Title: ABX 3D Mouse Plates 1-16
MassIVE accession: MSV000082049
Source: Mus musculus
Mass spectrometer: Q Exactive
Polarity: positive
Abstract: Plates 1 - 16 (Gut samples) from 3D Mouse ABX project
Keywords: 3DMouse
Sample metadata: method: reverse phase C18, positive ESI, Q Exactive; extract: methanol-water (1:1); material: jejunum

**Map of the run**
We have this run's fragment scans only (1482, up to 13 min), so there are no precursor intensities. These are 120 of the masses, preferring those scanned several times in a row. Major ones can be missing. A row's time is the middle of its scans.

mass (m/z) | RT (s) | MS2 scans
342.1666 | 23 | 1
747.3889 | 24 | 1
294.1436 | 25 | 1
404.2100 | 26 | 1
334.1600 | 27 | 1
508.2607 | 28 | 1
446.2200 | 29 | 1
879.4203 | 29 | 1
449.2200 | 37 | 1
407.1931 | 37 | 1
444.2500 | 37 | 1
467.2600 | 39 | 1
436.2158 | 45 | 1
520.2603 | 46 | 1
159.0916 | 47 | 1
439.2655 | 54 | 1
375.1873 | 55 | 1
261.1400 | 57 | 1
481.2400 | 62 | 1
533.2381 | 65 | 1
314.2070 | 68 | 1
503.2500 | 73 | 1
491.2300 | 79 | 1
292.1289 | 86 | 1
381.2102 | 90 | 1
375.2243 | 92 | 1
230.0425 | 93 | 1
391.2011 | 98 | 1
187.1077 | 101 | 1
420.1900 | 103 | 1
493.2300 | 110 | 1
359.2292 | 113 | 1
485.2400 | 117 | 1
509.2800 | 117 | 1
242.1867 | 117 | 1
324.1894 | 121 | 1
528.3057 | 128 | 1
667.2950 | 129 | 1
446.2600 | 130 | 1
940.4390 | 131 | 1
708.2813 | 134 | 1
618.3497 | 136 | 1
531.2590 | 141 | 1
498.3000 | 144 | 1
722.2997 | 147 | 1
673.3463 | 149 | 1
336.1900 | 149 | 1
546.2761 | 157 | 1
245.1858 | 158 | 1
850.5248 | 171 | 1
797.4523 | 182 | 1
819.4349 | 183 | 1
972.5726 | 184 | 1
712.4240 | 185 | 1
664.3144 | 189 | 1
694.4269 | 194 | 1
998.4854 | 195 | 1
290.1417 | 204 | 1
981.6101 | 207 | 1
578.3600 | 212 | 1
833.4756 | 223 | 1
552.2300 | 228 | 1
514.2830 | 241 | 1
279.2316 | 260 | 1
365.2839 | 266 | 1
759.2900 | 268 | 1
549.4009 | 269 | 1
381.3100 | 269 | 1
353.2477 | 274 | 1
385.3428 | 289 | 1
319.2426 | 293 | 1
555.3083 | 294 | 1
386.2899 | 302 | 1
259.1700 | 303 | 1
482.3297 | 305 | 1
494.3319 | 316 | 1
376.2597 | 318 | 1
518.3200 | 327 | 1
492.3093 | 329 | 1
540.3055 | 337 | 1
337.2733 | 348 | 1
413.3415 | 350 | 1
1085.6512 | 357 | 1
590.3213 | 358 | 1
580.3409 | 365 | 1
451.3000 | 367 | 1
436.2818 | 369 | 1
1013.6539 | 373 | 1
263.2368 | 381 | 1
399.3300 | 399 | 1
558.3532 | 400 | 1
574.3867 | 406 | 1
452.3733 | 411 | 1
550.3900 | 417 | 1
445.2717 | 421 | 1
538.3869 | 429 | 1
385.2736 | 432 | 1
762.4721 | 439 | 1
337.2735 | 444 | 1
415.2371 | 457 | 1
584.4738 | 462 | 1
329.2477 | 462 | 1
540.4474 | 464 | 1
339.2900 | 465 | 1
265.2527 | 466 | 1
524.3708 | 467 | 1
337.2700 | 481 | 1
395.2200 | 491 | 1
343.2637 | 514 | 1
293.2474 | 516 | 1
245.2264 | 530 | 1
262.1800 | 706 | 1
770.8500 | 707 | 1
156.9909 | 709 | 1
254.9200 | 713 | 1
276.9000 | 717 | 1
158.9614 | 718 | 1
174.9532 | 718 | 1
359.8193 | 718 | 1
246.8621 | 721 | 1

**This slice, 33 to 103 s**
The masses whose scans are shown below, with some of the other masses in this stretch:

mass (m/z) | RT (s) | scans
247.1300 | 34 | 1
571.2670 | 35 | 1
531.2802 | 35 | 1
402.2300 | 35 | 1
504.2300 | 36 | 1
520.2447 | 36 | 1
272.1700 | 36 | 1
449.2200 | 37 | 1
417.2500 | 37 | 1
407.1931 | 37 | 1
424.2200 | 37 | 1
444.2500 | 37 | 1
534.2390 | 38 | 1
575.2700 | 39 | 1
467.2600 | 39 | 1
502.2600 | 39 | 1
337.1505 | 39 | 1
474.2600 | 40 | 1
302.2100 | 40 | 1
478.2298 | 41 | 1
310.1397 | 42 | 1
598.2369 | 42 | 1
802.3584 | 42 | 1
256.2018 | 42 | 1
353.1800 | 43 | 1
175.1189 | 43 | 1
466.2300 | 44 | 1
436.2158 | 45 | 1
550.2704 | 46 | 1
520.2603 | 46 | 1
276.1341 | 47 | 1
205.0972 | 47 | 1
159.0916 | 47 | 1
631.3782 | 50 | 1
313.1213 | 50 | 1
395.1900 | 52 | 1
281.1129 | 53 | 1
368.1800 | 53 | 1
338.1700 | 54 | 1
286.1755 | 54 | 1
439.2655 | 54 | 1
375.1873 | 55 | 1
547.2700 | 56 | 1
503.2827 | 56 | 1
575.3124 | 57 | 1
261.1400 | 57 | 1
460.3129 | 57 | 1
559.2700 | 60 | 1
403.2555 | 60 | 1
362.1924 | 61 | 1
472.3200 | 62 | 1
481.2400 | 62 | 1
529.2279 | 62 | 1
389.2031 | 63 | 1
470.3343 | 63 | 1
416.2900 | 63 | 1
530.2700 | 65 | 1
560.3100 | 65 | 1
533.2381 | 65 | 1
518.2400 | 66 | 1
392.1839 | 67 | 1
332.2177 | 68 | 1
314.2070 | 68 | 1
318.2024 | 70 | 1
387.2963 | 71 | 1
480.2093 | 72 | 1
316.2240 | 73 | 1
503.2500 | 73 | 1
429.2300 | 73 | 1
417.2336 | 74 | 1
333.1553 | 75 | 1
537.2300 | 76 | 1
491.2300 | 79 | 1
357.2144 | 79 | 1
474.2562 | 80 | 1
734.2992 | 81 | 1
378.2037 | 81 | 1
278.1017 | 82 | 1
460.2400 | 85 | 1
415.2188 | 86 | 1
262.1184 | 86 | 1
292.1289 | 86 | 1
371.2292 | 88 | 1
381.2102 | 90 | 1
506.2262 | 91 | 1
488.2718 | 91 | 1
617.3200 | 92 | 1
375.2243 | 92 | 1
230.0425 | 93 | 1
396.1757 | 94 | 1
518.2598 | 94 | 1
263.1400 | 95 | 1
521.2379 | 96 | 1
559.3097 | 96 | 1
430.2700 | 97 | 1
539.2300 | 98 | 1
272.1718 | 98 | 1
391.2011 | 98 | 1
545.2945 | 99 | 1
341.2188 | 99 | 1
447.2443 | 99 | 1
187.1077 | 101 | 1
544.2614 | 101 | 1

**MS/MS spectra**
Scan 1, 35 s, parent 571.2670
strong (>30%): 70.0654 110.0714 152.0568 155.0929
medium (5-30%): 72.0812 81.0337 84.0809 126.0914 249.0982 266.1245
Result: Likely CSCCC(NC(=O)C(NC(=O)CNC(=O)C(CCC(N)=O)NC(=O)C(N)Cc1cnc[nH]1)C(C)C)C(=O)O or a close isomer (C23H38N8O7S, [M+H]+). Confidence 0.71.
Fragment ions:
  m/z 70.0654 C4H8N+
  m/z 72.0812 C4H10N+
  m/z 81.0337 C5H5O+
  m/z 84.0809 C5H10N+
  m/z 110.0714 C5H8N3+
  m/z 126.0914 C7H12NO+
  m/z 152.0568 C5H6N5O+
  m/z 155.0929 C6H11N4O+
  m/z 249.0982 C11H13N4O3+

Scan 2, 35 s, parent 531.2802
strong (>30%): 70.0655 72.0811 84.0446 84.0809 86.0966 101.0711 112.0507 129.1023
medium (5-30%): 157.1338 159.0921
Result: Low-mass fragments fit 159.0921 C10H11N2+, 157.1338 C8H17N2O+, 112.0507 C4H6N3O+, 101.0711 C4H9N2O+, 86.0966 C5H12N+, 84.0809 C5H10N+, 84.0446 C4H6NO+, 72.0811 C4H10N+, 70.0655 C4H8N+. Often a marker: 159.0921 (tryptophan immonium), 86.0966 (leucine or isoleucine immonium), 84.0809 (lysine or pipecolate immonium); isomers are possible.

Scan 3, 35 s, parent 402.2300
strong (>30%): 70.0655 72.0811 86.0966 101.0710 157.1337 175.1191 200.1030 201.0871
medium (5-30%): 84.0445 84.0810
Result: Low-mass fragments fit 157.1337 C8H17N2O+, 101.0710 C4H9N2O+, 86.0966 C5H12N+, 84.0810 C5H10N+, 84.0445 C4H6NO+, 72.0811 C4H10N+, 70.0655 C4H8N+. Often a marker: 86.0966 (leucine or isoleucine immonium), 84.0810 (lysine or pipecolate immonium), 84.0445 (glutamate or glutamine fragment); isomers are possible.

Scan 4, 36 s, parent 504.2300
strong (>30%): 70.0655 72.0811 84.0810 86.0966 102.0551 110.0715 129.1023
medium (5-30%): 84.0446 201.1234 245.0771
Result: Best ion formula, uncertain: C20H34N5O10+. Confidence 0.75.
Fragment ions:
  m/z 70.0655 C4H8N+
  m/z 72.0811 C4H10N+
  m/z 84.0446 C4H6NO+
  m/z 84.0810 C5H10N+
  m/z 86.0966 C5H12N+
  m/z 102.0551 C4H8NO2+
  m/z 110.0715 C5H8N3+
  m/z 201.1234 C9H17N2O3+
  m/z 245.0771 C9H13N2O6+

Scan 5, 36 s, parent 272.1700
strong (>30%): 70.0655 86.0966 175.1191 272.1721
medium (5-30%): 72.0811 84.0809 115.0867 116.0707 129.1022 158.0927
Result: Low-mass fragments fit 115.0867 C5H11N2O+, 86.0966 C5H12N+, 84.0809 C5H10N+, 72.0811 C4H10N+, 70.0655 C4H8N+. Often a marker: 86.0966 (leucine or isoleucine immonium), 84.0809 (lysine or pipecolate immonium), 70.0655 (proline immonium); isomers are possible.

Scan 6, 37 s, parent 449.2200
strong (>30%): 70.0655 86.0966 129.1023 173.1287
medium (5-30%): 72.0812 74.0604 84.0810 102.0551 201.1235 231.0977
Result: Low-mass fragments fit 173.1287 C8H17N2O2+, 102.0551 C4H8NO2+, 86.0966 C5H12N+, 84.0810 C5H10N+, 74.0604 C3H8NO+, 72.0812 C4H10N+, 70.0655 C4H8N+. Often a marker: 86.0966 (leucine or isoleucine immonium), 84.0810 (lysine or pipecolate immonium), 70.0655 (proline immonium); isomers are possible.

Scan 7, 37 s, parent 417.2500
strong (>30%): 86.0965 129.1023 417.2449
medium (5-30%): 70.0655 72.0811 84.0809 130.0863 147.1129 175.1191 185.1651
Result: Low-mass fragments fit 147.1129 C6H15N2O2+, 130.0863 C6H12NO2+, 86.0965 C5H12N+, 84.0809 C5H10N+, 72.0811 C4H10N+, 70.0655 C4H8N+. Often a marker: 86.0965 (leucine or isoleucine immonium), 84.0809 (lysine or pipecolate immonium), 70.0655 (proline immonium); isomers are possible. Tentative formulas, best first: C22H33N4O4+, score 0.25.

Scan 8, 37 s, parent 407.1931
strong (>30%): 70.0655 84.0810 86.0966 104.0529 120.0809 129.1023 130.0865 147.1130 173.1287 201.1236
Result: Best ion formula, uncertain: C19H27N4O6+. This ion alone may not settle the call. Confidence 0.79.
Fragment ions:
  m/z 70.0655 C4H8N+
  m/z 84.0810 C5H10N+
  m/z 86.0966 C5H12N+
  m/z 120.0809 C8H10N+
  m/z 130.0865 C6H12NO2+
  m/z 147.1130 C6H15N2O2+
  m/z 173.1287 C8H17N2O2+
  m/z 201.1236 C9H17N2O3+

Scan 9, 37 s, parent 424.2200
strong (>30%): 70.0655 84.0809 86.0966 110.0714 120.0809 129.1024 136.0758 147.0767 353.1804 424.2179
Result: Low-mass fragments fit 147.0767 C5H11N2O3+, 136.0758 C8H10NO+, 120.0809 C8H10N+, 110.0714 C5H8N3+, 86.0966 C5H12N+, 84.0809 C5H10N+, 70.0655 C4H8N+. Often a marker: 136.0758 (tyrosine immonium), 120.0809 (phenylalanine immonium), 110.0714 (histidine immonium); isomers are possible.

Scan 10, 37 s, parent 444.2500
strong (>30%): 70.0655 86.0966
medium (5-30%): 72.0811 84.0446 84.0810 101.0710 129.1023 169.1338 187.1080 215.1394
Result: Low-mass fragments fit 169.1338 C9H17N2O+, 101.0710 C4H9N2O+, 86.0966 C5H12N+, 84.0810 C5H10N+, 84.0446 C4H6NO+, 72.0811 C4H10N+, 70.0655 C4H8N+. Often a marker: 86.0966 (leucine or isoleucine immonium), 84.0810 (lysine or pipecolate immonium), 70.0655 (proline immonium); isomers are possible. Tentative formulas, best first: C24H34N3O5+, score 0.29.

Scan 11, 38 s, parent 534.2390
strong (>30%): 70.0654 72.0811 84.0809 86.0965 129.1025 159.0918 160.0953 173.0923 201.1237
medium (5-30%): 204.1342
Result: Best ion formula, uncertain: C21H36N5O11+. Confidence 0.65.
Fragment ions:
  m/z 70.0654 C4H8N+
  m/z 72.0811 C4H10N+
  m/z 84.0809 C5H10N+
  m/z 86.0965 C5H12N+
  m/z 159.0918 C10H11N2+
  m/z 173.0923 C7H13N2O3+
  m/z 201.1237 C9H17N2O3+
  m/z 204.1342 C8H18N3O3+

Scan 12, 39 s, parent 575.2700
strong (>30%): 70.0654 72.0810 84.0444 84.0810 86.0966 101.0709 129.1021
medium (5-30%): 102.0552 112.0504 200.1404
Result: Low-mass fragments fit 112.0504 C4H6N3O+, 102.0552 C4H8NO2+, 101.0709 C4H9N2O+, 86.0966 C5H12N+, 84.0810 C5H10N+, 84.0444 C4H6NO+, 72.0810 C4H10N+, 70.0654 C4H8N+. Often a marker: 86.0966 (leucine or isoleucine immonium), 84.0810 (lysine or pipecolate immonium), 84.0444 (glutamate or glutamine fragment); isomers are possible.

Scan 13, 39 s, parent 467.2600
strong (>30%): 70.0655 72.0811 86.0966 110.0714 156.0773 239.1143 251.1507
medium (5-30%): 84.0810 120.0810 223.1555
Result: Likely formula C21H34N6O6 ([M+H]+, ion C21H35N6O6+). Confidence 0.83.
Fragment ions:
  m/z 70.0655 C4H8N+
  m/z 72.0811 C4H10N+
  m/z 84.0810 C5H10N+
  m/z 86.0966 C5H12N+
  m/z 110.0714 C5H8N3+
  m/z 120.0810 C8H10N+
  m/z 156.0773 C6H10N3O2+
  m/z 223.1555 C11H19N4O+
  m/z 239.1143 C10H15N4O3+
  m/z 251.1507 C12H19N4O2+
Possible structures for C21H34N6O6 [M+H]+ (probability):
  CC(C)CC(N)C(=O)NC(Cc1cnc[nH]1)C(=O)NC(C(=O)N1CCCC1C(=O)O)C(C)O (in silico), p=0.08
  CCC(C)C(N)C(=O)NC(Cc1cnc[nH]1)C(=O)NC(C(=O)N1CCCC1C(=O)O)C(C)O (in silico), p=0.04
  none of these, p=0.88

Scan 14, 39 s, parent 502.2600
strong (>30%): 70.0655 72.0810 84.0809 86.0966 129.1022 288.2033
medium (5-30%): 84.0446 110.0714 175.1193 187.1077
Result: Low-mass fragments fit 110.0714 C5H8N3+, 86.0966 C5H12N+, 84.0809 C5H10N+, 84.0446 C4H6NO+, 72.0810 C4H10N+, 70.0655 C4H8N+. Often a marker: 110.0714 (histidine immonium), 86.0966 (leucine or isoleucine immonium), 84.0809 (lysine or pipecolate immonium); isomers are possible.

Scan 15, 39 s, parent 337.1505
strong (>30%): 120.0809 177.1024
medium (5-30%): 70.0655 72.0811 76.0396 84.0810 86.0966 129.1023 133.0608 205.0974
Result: [M+H]+ of C15H20N4O5; a weak lead is NCC(=O)NC(Cc1ccccc1)C(=O)NCC(=O)NCC(=O)O or something close to it. Confidence 0.52. Class: Polypeptides.
Fragment ions:
  m/z 70.0655 C4H8N+
  m/z 72.0811 C4H10N+
  m/z 76.0396 C2H6NO2+
  m/z 84.0810 C5H10N+
  m/z 86.0966 C5H12N+
  m/z 120.0809 C8H10N+
  m/z 133.0608 C4H9N2O3+
  m/z 177.1024 C10H13N2O+
  m/z 205.0974 C11H13N2O2+

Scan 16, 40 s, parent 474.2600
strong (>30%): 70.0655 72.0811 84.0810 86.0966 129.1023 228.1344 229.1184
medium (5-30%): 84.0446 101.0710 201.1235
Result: Low-mass fragments fit 101.0710 C4H9N2O+, 86.0966 C5H12N+, 84.0810 C5H10N+, 84.0446 C4H6NO+, 72.0811 C4H10N+, 70.0655 C4H8N+. Often a marker: 86.0966 (leucine or isoleucine immonium), 84.0810 (lysine or pipecolate immonium), 84.0446 (glutamate or glutamine fragment); isomers are possible. Tentative formulas, best first: C25H36N3O6+, score 0.49.

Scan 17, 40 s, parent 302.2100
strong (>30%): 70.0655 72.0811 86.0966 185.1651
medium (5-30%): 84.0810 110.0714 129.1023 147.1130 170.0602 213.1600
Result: Low-mass fragments fit 110.0714 C5H8N3+, 86.0966 C5H12N+, 84.0810 C5H10N+, 72.0811 C4H10N+, 70.0655 C4H8N+. Often a marker: 86.0966 (leucine or isoleucine immonium), 84.0810 (lysine or pipecolate immonium), 70.0655 (proline immonium); isomers are possible.

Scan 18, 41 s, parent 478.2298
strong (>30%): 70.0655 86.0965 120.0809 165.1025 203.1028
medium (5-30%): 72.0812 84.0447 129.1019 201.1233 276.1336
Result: Likely formula C22H31N5O7 ([M+H]+, ion C22H32N5O7+). Confidence 0.80.
Fragment ions:
  m/z 70.0655 C4H8N+
  m/z 72.0812 C4H10N+
  m/z 84.0447 C4H6NO+
  m/z 86.0965 C5H12N+
  m/z 120.0809 C8H10N+
  m/z 165.1025 C9H13N2O+
  m/z 201.1233 C9H17N2O3+
  m/z 203.1028 C8H15N2O4+
  m/z 276.1336 C14H18N3O3+
Possible structures for C22H31N5O7 [M+H]+ (probability):
  NC(=O)CCC(NC(=O)C(N)Cc1ccccc1)C(=O)N1CCCC1C(=O)NC(CO)C(=O)O (in silico), p=0.19
  none of these, p=0.81

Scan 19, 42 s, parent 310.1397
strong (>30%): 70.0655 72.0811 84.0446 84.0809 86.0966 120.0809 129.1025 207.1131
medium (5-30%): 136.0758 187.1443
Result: Likely Ser-Phe-Gly, NC(CO)C(=O)NC(Cc1ccccc1)C(=O)NCC(=O)O or a close isomer (C14H19N3O5, [M+H]+). Confidence 0.70. Class: Polypeptides.
Fragment ions:
  m/z 70.0655 C4H8N+
  m/z 72.0811 C4H10N+
  m/z 84.0446 C4H6NO+
  m/z 84.0809 C5H10N+
  m/z 86.0966 C5H12N+
  m/z 120.0809 C8H10N+
  m/z 136.0758 C8H10NO+
  m/z 207.1131 C11H15N2O2+

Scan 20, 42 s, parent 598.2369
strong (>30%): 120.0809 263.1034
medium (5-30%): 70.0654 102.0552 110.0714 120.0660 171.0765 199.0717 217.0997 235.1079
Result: Likely formula C25H35N5O12 ([M+H]+, ion C25H36N5O12+). A better scan would help confirm this. Confidence 0.88.
Fragment ions:
  m/z 70.0654 C4H8N+
  m/z 102.0552 C4H8NO2+
  m/z 110.0714 C5H8N3+
  m/z 120.0660 C4H10NO3+
  m/z 120.0809 C8H10N+
  m/z 171.0765 C7H11N2O3+
  m/z 199.0717 C8H11N2O4+
  m/z 235.1079 C12H15N2O3+
  m/z 263.1034 C13H15N2O4+
Possible structures for C25H35N5O12 [M+H]+ (probability):
  CC(O)C(NC(=O)C(CO)NC(=O)C(CCC(=O)O)NC(=O)C(CC(=O)O)NC(=O)C(N)Cc1ccccc1)C(=O)O (in silico), p=0.17
  none of these, p=0.83

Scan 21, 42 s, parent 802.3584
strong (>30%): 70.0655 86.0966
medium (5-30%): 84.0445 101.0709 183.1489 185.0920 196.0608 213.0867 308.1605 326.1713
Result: Likely formula C32H51N9O15 ([M+H]+, ion C32H52N9O15+). Confidence 0.76.
Fragment ions:
  m/z 70.0655 C4H8N+
  m/z 84.0445 C4H6NO+
  m/z 86.0966 C5H12N+
  m/z 101.0709 C4H9N2O+
  m/z 183.1489 C10H19N2O+
  m/z 185.0920 C8H13N2O3+
  m/z 196.0608 C9H10NO4+
  m/z 213.0867 C9H13N2O4+
  m/z 308.1605 C15H22N3O4+
  m/z 326.1713 C15H24N3O5+
Possible structures for C32H51N9O15 [M+H]+ (probability):
  CCC(C)C(NC(=O)C1CCCN1C(=O)C(N)CC(=O)O)C(=O)NC(CCC(N)=O)C(=O)NC(CC(N)=O)C(=O)NC(C(=O)NC(CC(=O)O)C(=O)O)C(C)O (in silico), p=0.17
  none of these, p=0.83

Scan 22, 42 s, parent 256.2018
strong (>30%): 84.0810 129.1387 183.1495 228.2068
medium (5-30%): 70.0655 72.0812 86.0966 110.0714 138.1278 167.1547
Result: Best ion formula, uncertain: C13H26N3O2+. Confidence 0.71.
Fragment ions:
  m/z 70.0655 C4H8N+
  m/z 72.0812 C4H10N+
  m/z 84.0810 C5H10N+
  m/z 86.0966 C5H12N+
  m/z 110.0714 C5H8N3+
  m/z 129.1387 C7H17N2+
  m/z 138.1278 C9H16N+
  m/z 167.1547 C10H19N2+
  m/z 183.1495 C10H19N2O+
  m/z 228.2068 C12H26N3O+

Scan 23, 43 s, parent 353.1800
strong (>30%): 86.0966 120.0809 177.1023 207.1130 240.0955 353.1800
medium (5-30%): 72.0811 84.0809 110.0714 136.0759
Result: Likely formula C14H26N4O5 ([M+Na]+, ion C14H26N4NaO5+). This ion alone may not settle the call. Confidence 0.76.
Fragment ions:
  m/z 72.0811 C4H10N+
  m/z 84.0809 C5H10N+
  m/z 86.0966 C5H12N+
  m/z 110.0714 C5H8N3+
  m/z 120.0809 C8H10N+
  m/z 136.0759 C8H10NO+
  m/z 177.1023 C10H13N2O+
  m/z 207.1130 C11H15N2O2+
  m/z 240.0955 C8H15N3NaO4+
  m/z 353.1800 C14H26N4NaO5+ (precursor)

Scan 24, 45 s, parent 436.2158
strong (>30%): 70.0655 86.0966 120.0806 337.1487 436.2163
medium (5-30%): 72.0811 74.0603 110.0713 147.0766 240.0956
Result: Likely formula C18H31N5O6 ([M+Na]+, ion C18H31N5NaO6+). Confidence 0.77.
Fragment ions:
  m/z 70.0655 C4H8N+
  m/z 72.0811 C4H10N+
  m/z 74.0603 C3H8NO+
  m/z 86.0966 C5H12N+
  m/z 110.0713 C5H8N3+
  m/z 120.0806 C8H10N+
  m/z 147.0766 C5H11N2O3+
  m/z 240.0956 C8H15N3NaO4+
  m/z 337.1487 C13H22N4NaO5+
  m/z 436.2163 C18H31N5NaO6+ (precursor)

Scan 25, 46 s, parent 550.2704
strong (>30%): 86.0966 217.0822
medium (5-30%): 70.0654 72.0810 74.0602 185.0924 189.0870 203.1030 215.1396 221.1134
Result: Best ion formula, uncertain: C22H40N5O11+. Confidence 0.74.
Fragment ions:
  m/z 70.0654 C4H8N+
  m/z 72.0810 C4H10N+
  m/z 74.0602 C3H8NO+
  m/z 86.0966 C5H12N+
  m/z 185.0924 C8H13N2O3+
  m/z 189.0870 C7H13N2O4+
  m/z 203.1030 C8H15N2O4+
  m/z 215.1396 C10H19N2O3+
  m/z 217.0822 C8H13N2O5+
  m/z 221.1134 C8H17N2O5+

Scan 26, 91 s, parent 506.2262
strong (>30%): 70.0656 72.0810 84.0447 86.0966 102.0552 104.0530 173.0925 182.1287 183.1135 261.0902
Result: Low-mass fragments fit 173.0925 C7H13N2O3+, 102.0552 C4H8NO2+, 86.0966 C5H12N+, 84.0447 C4H6NO+, 72.0810 C4H10N+, 70.0656 C4H8N+. Often a marker: 86.0966 (leucine or isoleucine immonium), 84.0447 (glutamate or glutamine fragment), 70.0656 (proline immonium); isomers are possible.

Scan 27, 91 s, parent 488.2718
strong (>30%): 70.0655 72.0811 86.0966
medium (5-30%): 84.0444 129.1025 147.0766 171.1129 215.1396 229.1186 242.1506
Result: Best ion formula, uncertain: C21H38N5O8+. Confidence 0.68.
Fragment ions:
  m/z 70.0655 C4H8N+
  m/z 72.0811 C4H10N+
  m/z 84.0444 C4H6NO+
  m/z 86.0966 C5H12N+
  m/z 147.0766 C5H11N2O3+
  m/z 171.1129 C8H15N2O2+
  m/z 215.1396 C10H19N2O3+
  m/z 229.1186 C10H17N2O4+
  m/z 242.1506 C11H20N3O3+

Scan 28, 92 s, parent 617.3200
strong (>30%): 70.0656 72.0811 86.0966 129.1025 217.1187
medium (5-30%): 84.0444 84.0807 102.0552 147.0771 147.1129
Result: Low-mass fragments fit 147.1129 C6H15N2O2+, 147.0771 C5H11N2O3+, 102.0552 C4H8NO2+, 86.0966 C5H12N+, 84.0807 C5H10N+, 84.0444 C4H6NO+, 72.0811 C4H10N+, 70.0656 C4H8N+. Often a marker: 86.0966 (leucine or isoleucine immonium), 70.0656 (proline immonium); isomers are possible. Tentative formulas, best first: C34H46N2NaO7+, score 0.25; C29H50N2O10P+, score 0.20.

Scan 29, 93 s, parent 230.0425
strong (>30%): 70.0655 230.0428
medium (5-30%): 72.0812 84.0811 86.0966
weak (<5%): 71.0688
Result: Reads as iron adduct ion (FeC9H18OS+). A better scan would help confirm this. Confidence 0.72.

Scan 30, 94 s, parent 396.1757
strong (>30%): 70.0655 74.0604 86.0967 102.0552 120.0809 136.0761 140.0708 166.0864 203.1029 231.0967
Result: [M+H]+ of C18H25N3O7; a weak lead is Thr-Glu-Phe, CC(O)C(N)C(=O)NC(CCC(=O)O)C(=O)NC(Cc1ccccc1)C(=O)O or something close to it. Confidence 0.53.
Fragment ions:
  m/z 70.0655 C4H8N+
  m/z 74.0604 C3H8NO+
  m/z 86.0967 C5H12N+
  m/z 102.0552 C4H8NO2+
  m/z 120.0809 C8H10N+
  m/z 136.0761 C8H10NO+
  m/z 140.0708 C7H10NO2+
  m/z 166.0864 C9H12NO2+
  m/z 203.1029 C8H15N2O4+

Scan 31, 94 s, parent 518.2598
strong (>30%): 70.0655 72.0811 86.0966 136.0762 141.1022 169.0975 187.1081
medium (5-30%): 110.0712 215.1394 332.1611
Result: Best ion formula, uncertain: C24H40NO11+. This spectrum alone may not be enough to confirm it.

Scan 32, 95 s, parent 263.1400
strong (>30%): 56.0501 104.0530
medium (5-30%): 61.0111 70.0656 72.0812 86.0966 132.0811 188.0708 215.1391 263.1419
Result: Ion formula C14H19N2O3+; adduct and structure open. A better scan would help confirm this. Confidence 0.94.
Fragment ions:
  m/z 56.0501 C3H6N+
  m/z 70.0656 C4H8N+
  m/z 72.0812 C4H10N+
  m/z 86.0966 C5H12N+
  m/z 132.0811 C9H10N+
  m/z 188.0708 C11H10NO2+
  m/z 263.1419 C14H19N2O3+ (precursor)
Possible structures for C14H18N2O3 [M+H]+ (probability):
  Prolylyphenylalanine, O=C(O)C(Cc1ccccc1)NC(=O)C1CCCN1, p=0.18
  none of these, p=0.82

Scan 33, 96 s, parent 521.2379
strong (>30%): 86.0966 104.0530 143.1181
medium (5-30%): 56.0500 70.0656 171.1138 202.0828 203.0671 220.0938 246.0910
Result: Likely formula C20H36N6O8S ([M+H]+, ion C20H37N6O8S+). Confidence 0.78.
Fragment ions:
  m/z 56.0500 C3H6N+
  m/z 70.0656 C4H8N+
  m/z 86.0966 C5H12N+
  m/z 104.0530 C4H10NS+
  m/z 143.1181 C7H15N2O+
  m/z 171.1138 C8H15N2O2+
  m/z 202.0828 C7H12N3O4+
  m/z 220.0938 C7H14N3O5+

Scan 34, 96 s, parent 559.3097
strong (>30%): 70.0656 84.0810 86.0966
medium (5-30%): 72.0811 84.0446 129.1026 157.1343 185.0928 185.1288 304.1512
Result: Best ion formula, uncertain: C24H43N6O9+. Confidence 0.67.
Fragment ions:
  m/z 70.0656 C4H8N+
  m/z 72.0811 C4H10N+
  m/z 84.0446 C4H6NO+
  m/z 84.0810 C5H10N+
  m/z 86.0966 C5H12N+
  m/z 157.1343 C8H17N2O+
  m/z 185.0928 C8H13N2O3+
  m/z 185.1288 C9H17N2O2+
  m/z 304.1512 C12H22N3O6+

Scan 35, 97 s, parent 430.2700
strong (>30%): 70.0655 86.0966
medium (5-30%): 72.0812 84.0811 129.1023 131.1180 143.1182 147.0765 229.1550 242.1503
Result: Tentative formulas, best first: C24H36N3O4+, score 0.60. The first would be C24H35N3O4 as [M+H]+. Assuming C24H36N3O4+: fragments: 242.1503 C11H20N3O3+, 229.1550 C11H21N2O3+, 147.0765 C5H11N2O3+, 143.1182 C7H15N2O+, 131.1180 C6H15N2O+, 86.0966 C5H12N+, 84.0811 C5H10N+, 72.0812 C4H10N+, 70.0655 C4H8N+.

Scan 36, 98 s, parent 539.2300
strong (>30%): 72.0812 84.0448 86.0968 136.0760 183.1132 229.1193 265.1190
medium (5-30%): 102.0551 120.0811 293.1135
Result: Low-mass fragments fit 136.0760 C8H10NO+, 120.0811 C8H10N+, 102.0551 C4H8NO2+, 86.0968 C5H12N+, 84.0448 C4H6NO+, 72.0812 C4H10N+. Often a marker: 136.0760 (tyrosine immonium), 120.0811 (phenylalanine immonium), 86.0968 (leucine or isoleucine immonium); isomers are possible. Tentative formulas, best first: C18H39N2O16+, score 0.25.

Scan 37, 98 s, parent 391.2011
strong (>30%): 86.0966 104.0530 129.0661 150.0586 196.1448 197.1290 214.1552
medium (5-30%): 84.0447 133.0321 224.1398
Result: [M+H]+ of C16H30N4O5S; a weak lead is Gln-Leu-Met, CSCCC(NC(=O)C(CC(C)C)NC(=O)C(N)CCC(N)=O)C(=O)O or something close to it. Confidence 0.52.
Fragment ions:
  m/z 84.0447 C4H6NO+
  m/z 86.0966 C5H12N+
  m/z 104.0530 C4H10NS+
  m/z 129.0661 C5H9N2O2+
  m/z 133.0321 C5H9O2S+
  m/z 150.0586 C5H12NO2S+
  m/z 196.1448 C10H18N3O+
  m/z 197.1290 C10H17N2O2+
  m/z 214.1552 C10H20N3O2+
  m/z 224.1398 C11H18N3O2+
Possible structures for C16H30N4O5S [M+H]+ (probability):
  Gln-Leu-Met, CSCCC(NC(=O)C(CC(C)C)NC(=O)C(N)CCC(N)=O)C(=O)O, p=0.18
  Gln-Ile-Met, CCC(C)C(NC(=O)C(N)CCC(N)=O)C(=O)NC(CCSC)C(=O)O, p=0.14
  none of these, p=0.68

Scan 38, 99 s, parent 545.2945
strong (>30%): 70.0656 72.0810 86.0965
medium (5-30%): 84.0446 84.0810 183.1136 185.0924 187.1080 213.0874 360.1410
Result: Likely formula C23H40N6O9 ([M+H]+, ion C23H41N6O9+). A better scan would help confirm this. Confidence 0.82.
Fragment ions:
  m/z 70.0656 C4H8N+
  m/z 72.0810 C4H10N+
  m/z 84.0446 C4H6NO+
  m/z 84.0810 C5H10N+
  m/z 86.0965 C5H12N+
  m/z 183.1136 C9H15N2O2+
  m/z 185.0924 C8H13N2O3+
  m/z 187.1080 C8H15N2O3+
  m/z 213.0874 C9H13N2O4+
  m/z 360.1410 C14H22N3O8+

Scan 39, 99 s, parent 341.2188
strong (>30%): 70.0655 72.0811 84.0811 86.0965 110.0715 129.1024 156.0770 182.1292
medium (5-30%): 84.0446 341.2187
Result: Best ion formula, uncertain: C16H29N4O4+. This ion alone may not settle the call. Confidence 0.88.
Fragment ions:
  m/z 70.0655 C4H8N+
  m/z 72.0811 C4H10N+
  m/z 84.0446 C4H6NO+
  m/z 84.0811 C5H10N+
  m/z 86.0965 C5H12N+
  m/z 110.0715 C5H8N3+
  m/z 156.0770 C6H10N3O2+
  m/z 182.1292 C9H16N3O+
  m/z 341.2187 C16H29N4O4+ (precursor)

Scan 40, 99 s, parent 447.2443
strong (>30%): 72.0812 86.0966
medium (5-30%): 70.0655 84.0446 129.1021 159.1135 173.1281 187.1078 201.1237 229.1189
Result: Likely formula C19H34N4O8 ([M+H]+, ion C19H35N4O8+). Confidence 0.83.
Fragment ions:
  m/z 70.0655 C4H8N+
  m/z 72.0812 C4H10N+
  m/z 84.0446 C4H6NO+
  m/z 86.0966 C5H12N+
  m/z 159.1135 C7H15N2O2+
  m/z 173.1281 C8H17N2O2+
  m/z 187.1078 C8H15N2O3+
  m/z 201.1237 C9H17N2O3+
  m/z 229.1189 C10H17N2O4+

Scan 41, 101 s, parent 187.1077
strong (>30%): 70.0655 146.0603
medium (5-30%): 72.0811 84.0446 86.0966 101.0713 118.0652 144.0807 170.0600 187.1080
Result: [M+H]+ of C8H14N2O3; a weak lead is H-pro-ala-oh, CC(NC(=O)C1CCCN1)C(=O)O or something close to it. Confidence 0.61.
Fragment ions:
  m/z 70.0655 C4H8N+
  m/z 72.0811 C4H10N+
  m/z 84.0446 C4H6NO+
  m/z 86.0966 C5H12N+
  m/z 101.0713 C4H9N2O+
  m/z 187.1080 C8H15N2O3+ (precursor)

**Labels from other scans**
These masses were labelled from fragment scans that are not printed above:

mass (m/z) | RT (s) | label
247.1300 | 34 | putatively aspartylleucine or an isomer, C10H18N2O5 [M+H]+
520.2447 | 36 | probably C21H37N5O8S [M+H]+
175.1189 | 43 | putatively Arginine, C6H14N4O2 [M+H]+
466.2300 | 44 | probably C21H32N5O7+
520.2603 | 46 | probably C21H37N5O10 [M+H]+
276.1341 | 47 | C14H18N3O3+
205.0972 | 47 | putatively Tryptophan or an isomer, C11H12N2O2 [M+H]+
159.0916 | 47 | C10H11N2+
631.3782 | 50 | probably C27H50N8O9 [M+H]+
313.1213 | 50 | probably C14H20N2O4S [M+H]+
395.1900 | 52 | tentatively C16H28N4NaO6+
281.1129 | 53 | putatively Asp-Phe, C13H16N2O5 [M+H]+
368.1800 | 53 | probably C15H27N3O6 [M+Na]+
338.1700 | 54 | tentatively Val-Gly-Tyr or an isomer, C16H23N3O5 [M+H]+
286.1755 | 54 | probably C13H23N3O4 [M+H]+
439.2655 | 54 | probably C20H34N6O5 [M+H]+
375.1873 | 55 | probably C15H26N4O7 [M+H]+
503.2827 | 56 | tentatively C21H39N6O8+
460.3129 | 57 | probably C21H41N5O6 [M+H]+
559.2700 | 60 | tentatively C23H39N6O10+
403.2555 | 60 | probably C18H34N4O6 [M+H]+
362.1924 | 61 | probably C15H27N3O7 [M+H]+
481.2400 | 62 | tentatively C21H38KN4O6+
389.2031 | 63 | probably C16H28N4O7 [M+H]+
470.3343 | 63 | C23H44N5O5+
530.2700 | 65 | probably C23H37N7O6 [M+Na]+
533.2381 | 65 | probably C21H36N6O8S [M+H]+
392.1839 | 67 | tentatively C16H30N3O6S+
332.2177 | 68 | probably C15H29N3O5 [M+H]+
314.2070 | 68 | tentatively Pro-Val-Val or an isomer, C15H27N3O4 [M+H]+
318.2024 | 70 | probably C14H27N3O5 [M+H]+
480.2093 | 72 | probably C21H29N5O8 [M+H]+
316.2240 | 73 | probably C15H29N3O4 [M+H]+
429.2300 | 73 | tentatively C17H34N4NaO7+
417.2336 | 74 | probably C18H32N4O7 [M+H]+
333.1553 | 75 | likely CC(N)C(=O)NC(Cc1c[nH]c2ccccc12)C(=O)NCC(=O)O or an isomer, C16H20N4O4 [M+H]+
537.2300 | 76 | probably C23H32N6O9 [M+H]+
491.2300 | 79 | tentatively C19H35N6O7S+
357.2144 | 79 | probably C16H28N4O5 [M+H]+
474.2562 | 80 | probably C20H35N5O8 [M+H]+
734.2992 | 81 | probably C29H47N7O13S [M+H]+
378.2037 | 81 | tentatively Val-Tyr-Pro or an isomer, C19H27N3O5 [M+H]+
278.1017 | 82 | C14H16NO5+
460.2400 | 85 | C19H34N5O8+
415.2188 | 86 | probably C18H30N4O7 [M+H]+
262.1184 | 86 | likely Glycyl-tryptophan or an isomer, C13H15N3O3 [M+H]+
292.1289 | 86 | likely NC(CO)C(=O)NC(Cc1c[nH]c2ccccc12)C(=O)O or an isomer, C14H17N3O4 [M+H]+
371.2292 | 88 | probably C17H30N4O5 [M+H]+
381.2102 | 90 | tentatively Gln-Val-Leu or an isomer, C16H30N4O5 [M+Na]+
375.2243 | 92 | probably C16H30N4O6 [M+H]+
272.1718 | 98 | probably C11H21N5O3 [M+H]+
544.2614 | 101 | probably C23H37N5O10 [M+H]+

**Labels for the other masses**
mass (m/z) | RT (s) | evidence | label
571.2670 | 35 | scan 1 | likely CSCCC(NC(=O)C(NC(=O)CNC(=O)C(CCC(N)=O)NC(=O)C(N)Cc1cnc[nH]1)C(C)C)C(=O)O or an isomer, C23H38N8O7S [M+H]+
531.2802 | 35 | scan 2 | not assigned
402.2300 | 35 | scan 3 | not assigned
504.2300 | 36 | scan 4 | tentatively C20H34N5O10+
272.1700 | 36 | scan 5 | not assigned
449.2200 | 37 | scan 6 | not assigned
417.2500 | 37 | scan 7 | not assigned
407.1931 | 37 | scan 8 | tentatively C19H27N4O6+
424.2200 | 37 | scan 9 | not assigned
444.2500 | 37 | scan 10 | not assigned
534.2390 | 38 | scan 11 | tentatively C21H36N5O11+
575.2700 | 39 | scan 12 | not assigned
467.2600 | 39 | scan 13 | probably C21H34N6O6 [M+H]+
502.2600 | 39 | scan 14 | not assigned
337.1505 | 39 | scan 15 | tentatively NCC(=O)NC(Cc1ccccc1)C(=O)NCC(=O)NCC(=O)O or an isomer, C15H20N4O5 [M+H]+
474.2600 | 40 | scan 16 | not assigned
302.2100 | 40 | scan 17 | not assigned
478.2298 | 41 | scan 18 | probably C22H31N5O7 [M+H]+
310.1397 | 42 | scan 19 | likely Ser-Phe-Gly or an isomer, C14H19N3O5 [M+H]+
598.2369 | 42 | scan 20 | probably C25H35N5O12 [M+H]+
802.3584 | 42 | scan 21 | probably C32H51N9O15 [M+H]+
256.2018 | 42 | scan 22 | tentatively C13H26N3O2+
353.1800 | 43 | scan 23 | probably C14H26N4O5 [M+Na]+
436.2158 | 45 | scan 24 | probably C18H31N5O6 [M+Na]+
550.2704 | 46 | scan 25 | tentatively C22H40N5O11+
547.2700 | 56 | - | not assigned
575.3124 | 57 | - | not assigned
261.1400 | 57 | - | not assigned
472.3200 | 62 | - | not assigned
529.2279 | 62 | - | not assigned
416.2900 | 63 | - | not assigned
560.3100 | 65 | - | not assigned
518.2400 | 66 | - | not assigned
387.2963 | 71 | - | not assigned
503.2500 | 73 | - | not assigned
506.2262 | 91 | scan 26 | not assigned
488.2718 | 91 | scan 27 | tentatively C21H38N5O8+
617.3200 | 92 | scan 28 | not assigned
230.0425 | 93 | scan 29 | probably an iron adduct ion
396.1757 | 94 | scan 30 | tentatively Thr-Glu-Phe or an isomer, C18H25N3O7 [M+H]+
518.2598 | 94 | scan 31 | tentatively C24H40NO11+
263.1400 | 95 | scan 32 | probably C14H19N2O3+
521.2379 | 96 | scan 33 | probably C20H36N6O8S [M+H]+
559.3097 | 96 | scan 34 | tentatively C24H43N6O9+
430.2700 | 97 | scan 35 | not assigned
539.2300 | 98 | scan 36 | not assigned
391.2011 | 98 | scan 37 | tentatively Gln-Leu-Met or an isomer, C16H30N4O5S [M+H]+
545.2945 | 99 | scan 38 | probably C23H40N6O9 [M+H]+
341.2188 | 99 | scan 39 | tentatively C16H29N4O4+
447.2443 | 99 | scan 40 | probably C19H34N4O8 [M+H]+
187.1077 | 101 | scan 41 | tentatively H-pro-ala-oh or an isomer, C8H14N2O3 [M+H]+